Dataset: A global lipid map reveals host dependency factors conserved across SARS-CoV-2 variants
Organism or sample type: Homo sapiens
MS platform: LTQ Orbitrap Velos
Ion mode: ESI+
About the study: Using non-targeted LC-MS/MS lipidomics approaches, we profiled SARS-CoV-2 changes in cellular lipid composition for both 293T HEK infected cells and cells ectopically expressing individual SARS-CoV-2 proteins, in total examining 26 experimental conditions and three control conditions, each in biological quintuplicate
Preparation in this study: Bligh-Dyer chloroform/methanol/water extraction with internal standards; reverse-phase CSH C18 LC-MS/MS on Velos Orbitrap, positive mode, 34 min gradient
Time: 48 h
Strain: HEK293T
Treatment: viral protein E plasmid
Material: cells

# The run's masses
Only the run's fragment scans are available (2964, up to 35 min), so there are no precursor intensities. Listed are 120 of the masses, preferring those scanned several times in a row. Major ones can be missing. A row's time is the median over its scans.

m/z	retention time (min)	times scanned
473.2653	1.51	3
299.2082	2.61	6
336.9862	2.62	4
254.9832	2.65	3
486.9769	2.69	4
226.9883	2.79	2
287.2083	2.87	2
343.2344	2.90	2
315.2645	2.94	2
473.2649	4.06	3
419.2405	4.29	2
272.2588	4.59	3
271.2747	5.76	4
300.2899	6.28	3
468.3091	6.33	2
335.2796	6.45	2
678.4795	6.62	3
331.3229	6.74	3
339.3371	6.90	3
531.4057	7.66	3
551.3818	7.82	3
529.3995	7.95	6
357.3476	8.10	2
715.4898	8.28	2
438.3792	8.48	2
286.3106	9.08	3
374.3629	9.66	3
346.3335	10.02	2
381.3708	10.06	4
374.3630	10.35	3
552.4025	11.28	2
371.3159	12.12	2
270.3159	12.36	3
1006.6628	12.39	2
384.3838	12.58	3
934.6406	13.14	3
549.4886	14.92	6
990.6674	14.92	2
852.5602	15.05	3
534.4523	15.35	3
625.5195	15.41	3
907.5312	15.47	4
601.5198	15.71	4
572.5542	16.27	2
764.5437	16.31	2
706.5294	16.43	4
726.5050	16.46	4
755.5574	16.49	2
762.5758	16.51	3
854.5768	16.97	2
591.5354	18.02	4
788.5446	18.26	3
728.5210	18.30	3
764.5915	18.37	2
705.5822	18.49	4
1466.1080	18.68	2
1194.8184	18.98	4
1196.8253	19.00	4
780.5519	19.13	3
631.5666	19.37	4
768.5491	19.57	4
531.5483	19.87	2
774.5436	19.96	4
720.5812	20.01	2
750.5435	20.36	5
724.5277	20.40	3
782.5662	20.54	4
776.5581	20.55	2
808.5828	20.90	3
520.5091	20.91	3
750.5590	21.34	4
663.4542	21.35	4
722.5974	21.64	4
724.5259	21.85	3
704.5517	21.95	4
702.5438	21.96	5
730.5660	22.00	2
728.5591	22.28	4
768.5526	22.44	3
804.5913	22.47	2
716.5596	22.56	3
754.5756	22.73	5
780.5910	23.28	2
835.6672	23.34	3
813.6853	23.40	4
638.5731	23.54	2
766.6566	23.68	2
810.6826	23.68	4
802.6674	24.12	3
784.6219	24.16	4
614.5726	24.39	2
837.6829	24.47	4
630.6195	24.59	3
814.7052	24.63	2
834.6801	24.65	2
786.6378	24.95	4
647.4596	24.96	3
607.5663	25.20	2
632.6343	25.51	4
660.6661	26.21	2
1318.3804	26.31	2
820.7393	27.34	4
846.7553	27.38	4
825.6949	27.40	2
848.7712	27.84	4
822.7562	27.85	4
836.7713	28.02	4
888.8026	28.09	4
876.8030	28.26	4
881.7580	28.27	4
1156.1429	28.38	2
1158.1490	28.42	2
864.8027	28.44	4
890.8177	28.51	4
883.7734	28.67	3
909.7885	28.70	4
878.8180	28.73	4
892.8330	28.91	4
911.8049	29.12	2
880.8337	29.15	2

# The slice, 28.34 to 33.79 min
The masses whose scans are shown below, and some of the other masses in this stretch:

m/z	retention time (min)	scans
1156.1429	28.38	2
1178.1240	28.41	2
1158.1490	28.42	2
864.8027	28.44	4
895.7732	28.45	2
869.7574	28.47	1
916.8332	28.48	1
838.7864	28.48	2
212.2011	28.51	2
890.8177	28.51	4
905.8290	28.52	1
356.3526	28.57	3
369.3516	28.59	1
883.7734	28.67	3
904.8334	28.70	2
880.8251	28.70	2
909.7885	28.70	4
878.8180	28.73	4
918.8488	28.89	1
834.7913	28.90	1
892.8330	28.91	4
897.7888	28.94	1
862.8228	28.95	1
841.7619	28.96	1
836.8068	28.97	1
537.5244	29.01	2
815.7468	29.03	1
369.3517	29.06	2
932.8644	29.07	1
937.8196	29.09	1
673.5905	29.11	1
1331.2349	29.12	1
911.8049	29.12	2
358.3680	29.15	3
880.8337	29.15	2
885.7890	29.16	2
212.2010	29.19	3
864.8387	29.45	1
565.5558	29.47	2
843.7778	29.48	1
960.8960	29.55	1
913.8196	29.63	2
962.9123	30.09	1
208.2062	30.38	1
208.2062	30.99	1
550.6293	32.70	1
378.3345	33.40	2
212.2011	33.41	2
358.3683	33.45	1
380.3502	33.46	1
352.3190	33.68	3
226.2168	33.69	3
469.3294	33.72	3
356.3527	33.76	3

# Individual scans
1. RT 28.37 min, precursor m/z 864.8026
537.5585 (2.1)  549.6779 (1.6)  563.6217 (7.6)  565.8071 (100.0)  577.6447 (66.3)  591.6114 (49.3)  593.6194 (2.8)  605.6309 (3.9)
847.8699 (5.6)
Tentative composition C54H106NO6+.

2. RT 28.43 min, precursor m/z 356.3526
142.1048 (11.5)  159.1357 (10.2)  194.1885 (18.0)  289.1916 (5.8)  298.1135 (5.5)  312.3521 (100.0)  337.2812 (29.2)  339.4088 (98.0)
Composition C22H46NO2+; not identified further. Much of the strong signal is not assigned to this ion.

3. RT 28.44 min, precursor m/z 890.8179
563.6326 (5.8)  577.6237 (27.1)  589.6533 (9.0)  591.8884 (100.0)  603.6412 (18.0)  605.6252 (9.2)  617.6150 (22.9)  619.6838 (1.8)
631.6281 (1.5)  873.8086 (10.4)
Tentative composition C56H108NO6+. Much of the strong signal is not assigned to this ion.

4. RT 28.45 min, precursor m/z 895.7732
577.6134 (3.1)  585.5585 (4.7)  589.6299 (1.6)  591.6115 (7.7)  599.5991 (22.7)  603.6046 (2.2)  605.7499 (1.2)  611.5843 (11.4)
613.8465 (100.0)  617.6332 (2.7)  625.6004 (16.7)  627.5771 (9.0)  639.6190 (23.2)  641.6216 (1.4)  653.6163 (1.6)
Composition C56H104NaO6+; not identified further. This scan alone may not settle the call. Much of the strong signal is not assigned to this ion.

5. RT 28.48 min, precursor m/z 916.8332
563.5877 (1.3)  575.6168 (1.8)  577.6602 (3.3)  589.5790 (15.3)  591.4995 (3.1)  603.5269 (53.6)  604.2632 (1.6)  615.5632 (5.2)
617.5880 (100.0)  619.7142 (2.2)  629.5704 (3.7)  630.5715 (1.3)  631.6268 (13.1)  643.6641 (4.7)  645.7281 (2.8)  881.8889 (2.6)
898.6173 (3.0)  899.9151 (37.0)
Ion C58H110NO6+, likely [M+NH4]+ of C58H106O6; structure open. Confidence 1.00.
Assigned peaks:
617.5880 C41H77O3+

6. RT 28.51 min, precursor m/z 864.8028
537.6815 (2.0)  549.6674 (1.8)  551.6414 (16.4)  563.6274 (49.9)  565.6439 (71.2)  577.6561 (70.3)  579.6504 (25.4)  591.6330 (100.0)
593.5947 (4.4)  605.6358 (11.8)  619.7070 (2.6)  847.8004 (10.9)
Composition C54H106NO6+; not identified further. This scan alone may not settle the call.

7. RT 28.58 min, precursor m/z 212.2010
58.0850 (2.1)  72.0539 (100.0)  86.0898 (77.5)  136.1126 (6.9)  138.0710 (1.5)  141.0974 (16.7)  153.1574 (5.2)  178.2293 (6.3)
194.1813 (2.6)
Tentative composition C13H26NO+. Much of the strong signal is not assigned to this ion.

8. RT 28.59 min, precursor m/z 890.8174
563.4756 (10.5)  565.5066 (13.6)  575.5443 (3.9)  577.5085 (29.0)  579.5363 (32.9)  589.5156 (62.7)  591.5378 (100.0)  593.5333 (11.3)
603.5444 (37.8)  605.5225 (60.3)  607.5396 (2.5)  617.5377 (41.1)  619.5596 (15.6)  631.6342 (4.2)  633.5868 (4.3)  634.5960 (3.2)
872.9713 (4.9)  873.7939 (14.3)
Composition C56H108NO6+; not identified further.

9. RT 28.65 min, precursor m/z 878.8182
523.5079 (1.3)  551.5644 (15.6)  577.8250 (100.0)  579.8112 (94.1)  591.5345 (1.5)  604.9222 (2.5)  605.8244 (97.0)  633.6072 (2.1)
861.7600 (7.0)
Tentative composition C55H108NO6+. This scan alone may not settle the call. Much of the strong signal is not assigned to this ion.

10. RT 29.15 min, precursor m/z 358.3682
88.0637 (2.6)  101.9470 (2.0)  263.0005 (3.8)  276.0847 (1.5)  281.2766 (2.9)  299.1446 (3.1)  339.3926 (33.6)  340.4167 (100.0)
Tentative composition C22H48NO2+.

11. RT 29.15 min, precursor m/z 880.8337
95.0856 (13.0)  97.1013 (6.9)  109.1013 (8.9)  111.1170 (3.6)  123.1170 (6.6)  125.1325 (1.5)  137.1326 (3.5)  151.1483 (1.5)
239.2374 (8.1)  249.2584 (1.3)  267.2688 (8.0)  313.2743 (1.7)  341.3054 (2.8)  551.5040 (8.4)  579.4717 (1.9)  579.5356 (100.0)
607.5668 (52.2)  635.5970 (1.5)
Level 3: TG 52:0 | C55H106O6 | [M+NH4]+. Sum composition; the individual chains are not resolved.
Assigned peaks:
95.0856 C7H11+
97.1013 C7H13+
109.1013 C8H13+
123.1170 C9H15+
239.2374 C16H31O+
267.2688 C18H35O+
551.5040 C35H67O4+
579.5356 C37H71O4+
607.5668 C39H75O4+

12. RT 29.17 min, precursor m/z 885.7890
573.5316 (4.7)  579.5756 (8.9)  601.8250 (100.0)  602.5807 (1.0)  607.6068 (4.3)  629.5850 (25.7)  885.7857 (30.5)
Elutes with scan 11, and together they fit one molecule, C55H106O6, as [M+NH4]+ there and [M+Na]+ here. The ion is then C55H106NaO6+.

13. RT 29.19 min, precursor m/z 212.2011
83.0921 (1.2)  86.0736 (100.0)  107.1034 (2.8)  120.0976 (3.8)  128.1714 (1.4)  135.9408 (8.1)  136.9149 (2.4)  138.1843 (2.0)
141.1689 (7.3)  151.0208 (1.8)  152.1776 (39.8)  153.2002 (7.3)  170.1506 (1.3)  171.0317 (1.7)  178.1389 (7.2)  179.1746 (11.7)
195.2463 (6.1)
Tentative composition C13H26NO+. Confidence 0.76.

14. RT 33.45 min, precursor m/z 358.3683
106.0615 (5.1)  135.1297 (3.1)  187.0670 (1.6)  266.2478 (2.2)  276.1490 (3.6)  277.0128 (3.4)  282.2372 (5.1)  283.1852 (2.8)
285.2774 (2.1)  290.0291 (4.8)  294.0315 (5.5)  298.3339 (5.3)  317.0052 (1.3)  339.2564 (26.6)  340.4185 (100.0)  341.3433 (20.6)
Composition C22H48NO2+; not identified further.

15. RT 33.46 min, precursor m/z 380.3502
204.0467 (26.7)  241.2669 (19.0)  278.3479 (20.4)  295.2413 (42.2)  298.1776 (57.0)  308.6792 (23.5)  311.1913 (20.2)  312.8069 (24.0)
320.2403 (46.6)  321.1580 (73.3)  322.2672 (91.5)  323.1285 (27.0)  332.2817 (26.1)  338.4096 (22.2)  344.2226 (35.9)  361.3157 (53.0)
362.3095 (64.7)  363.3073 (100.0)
Tentative composition C22H47NNaO2+. Another ion of the same compound would help confirm this. Much of the strong signal is not assigned to this ion.

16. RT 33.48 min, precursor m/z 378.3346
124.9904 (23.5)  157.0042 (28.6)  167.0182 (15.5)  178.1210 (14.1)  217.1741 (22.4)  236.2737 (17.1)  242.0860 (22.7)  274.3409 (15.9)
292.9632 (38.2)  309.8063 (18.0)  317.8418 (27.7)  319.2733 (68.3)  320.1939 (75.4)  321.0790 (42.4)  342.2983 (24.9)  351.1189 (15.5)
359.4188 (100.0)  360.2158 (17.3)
Tentative composition C22H45NNaO2+. Another ion of the same compound would help confirm this. Much of the strong signal is not assigned to this ion.

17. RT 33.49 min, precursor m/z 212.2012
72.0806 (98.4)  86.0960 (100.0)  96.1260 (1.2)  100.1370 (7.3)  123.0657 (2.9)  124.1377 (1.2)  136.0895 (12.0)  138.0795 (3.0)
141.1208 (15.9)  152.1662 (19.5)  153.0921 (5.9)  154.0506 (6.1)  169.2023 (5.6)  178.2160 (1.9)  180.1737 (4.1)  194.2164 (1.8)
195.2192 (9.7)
Tentative composition C13H26NO+. Confidence 0.88.
Assigned peaks:
72.0806 C4H10N+
86.0960 C5H12N+

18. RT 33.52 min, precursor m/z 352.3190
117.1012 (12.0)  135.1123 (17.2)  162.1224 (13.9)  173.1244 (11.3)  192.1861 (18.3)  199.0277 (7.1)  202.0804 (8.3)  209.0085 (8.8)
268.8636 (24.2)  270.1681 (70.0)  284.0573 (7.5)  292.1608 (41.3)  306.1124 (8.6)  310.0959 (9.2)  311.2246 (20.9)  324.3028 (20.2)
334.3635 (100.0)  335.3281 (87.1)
Tentative composition C20H43NNaO2+. Another ion of the same compound would help confirm this. Much of the strong signal is not assigned to this ion.

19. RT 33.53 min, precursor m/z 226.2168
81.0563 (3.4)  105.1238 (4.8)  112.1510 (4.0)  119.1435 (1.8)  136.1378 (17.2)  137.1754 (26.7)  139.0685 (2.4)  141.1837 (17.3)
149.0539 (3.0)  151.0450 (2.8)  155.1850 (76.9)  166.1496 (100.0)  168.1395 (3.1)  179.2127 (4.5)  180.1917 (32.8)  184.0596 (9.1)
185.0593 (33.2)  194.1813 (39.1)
Tentative composition C14H28NO+. This scan alone may not settle the call. Much of the strong signal is not assigned to this ion.

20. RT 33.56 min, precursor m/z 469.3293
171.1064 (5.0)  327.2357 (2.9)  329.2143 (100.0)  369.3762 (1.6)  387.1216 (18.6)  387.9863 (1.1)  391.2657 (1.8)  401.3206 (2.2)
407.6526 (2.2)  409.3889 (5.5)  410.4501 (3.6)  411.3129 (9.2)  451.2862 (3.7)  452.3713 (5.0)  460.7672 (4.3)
Composition C28H46NaO4+; not identified further. This scan alone may not settle the call.

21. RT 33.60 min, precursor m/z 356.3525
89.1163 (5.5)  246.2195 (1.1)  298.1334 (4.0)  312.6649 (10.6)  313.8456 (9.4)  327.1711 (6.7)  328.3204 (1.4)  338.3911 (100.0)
Composition C22H46NO2+; not identified further. Much of the strong signal is not assigned to this ion.

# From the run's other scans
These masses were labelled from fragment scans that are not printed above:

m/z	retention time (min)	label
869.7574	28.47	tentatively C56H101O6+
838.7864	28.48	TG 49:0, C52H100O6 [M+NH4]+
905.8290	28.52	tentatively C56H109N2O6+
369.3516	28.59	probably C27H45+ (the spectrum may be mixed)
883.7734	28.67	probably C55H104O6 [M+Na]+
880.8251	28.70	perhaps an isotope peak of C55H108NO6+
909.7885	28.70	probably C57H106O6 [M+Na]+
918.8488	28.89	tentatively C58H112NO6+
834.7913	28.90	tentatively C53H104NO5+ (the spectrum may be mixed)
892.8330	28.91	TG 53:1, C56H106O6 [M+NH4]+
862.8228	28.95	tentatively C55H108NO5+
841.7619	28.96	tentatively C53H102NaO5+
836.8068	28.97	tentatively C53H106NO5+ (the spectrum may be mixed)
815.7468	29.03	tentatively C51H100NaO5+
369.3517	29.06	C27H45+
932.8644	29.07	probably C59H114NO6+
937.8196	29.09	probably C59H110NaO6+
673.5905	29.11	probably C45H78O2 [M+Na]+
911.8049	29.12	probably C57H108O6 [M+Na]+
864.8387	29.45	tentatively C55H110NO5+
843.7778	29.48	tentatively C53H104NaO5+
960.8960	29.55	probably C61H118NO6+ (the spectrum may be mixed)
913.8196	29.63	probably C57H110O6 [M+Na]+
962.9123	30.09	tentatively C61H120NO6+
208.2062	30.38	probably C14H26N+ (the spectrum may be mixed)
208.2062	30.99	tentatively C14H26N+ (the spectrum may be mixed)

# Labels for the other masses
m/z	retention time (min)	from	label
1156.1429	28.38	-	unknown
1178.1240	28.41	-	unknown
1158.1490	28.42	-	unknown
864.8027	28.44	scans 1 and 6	tentatively C54H106NO6+
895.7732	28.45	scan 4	probably C56H104NaO6+ (the spectrum may be mixed)
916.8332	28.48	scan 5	probably C58H106O6 [M+NH4]+
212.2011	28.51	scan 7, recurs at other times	tentatively C13H26NO+ (the spectrum may be mixed) (perhaps background, or a peak's tail)
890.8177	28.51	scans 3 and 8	tentatively C56H108NO6+ (the spectrum may be mixed)
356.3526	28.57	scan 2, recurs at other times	probably C22H46NO2+ (the spectrum may be mixed) (perhaps background, or a peak's tail)
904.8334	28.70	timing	probably [M+NH4]+ of the molecule that gives 909.7885 (C57H106O6)
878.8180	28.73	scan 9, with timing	probably [M+NH4]+ of the molecule that gives 883.7734 (C55H104O6)
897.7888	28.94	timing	probably [M+Na]+ of the molecule that gives 892.8330 (TG 53:1)
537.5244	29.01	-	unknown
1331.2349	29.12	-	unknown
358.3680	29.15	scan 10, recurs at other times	tentatively C22H48NO2+ (perhaps background, or a peak's tail)
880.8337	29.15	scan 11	TG 52:0, C55H106O6 [M+NH4]+
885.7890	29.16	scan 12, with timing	probably [M+Na]+ of the molecule that gives 880.8337 (TG 52:0)
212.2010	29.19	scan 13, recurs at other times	tentatively C13H26NO+ (perhaps background, or a peak's tail)
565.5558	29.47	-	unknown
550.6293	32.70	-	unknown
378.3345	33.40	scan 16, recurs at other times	tentatively C22H45NNaO2+ (the spectrum may be mixed) (perhaps background, or a peak's tail)
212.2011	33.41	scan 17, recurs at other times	tentatively C13H26NO+ (perhaps background, or a peak's tail)
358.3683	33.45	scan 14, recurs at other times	probably C22H48NO2+ (perhaps background, or a peak's tail)
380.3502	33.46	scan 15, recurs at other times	tentatively C22H47NNaO2+ (the spectrum may be mixed) (perhaps background, or a peak's tail)
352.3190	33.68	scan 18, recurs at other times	tentatively C20H43NNaO2+ (the spectrum may be mixed) (perhaps background, or a peak's tail)
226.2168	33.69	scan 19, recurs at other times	tentatively C14H28NO+ (the spectrum may be mixed) (perhaps background, or a peak's tail)
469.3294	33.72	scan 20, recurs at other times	probably C28H46NaO4+ (perhaps background, or a peak's tail)
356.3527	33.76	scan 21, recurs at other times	probably C22H46NO2+ (the spectrum may be mixed) (perhaps background, or a peak's tail)

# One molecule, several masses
- At 28.67 min, 2 masses probably come from one molecule, C55H104O6: 883.7734 [M+Na]+ and 878.8180 [M+NH4]+.
- At 28.70 min, 2 masses probably come from one molecule, C57H106O6: 909.7885 [M+Na]+ and 904.8334 [M+NH4]+.
- At 28.91 min, 2 masses probably come from one molecule, TG 53:1 (C56H106O6): 892.8330 [M+NH4]+ and 897.7888 [M+Na]+.
- At 29.15 min, 2 masses probably come from one molecule, TG 52:0 (C55H106O6): 880.8337 [M+NH4]+ and 885.7890 [M+Na]+.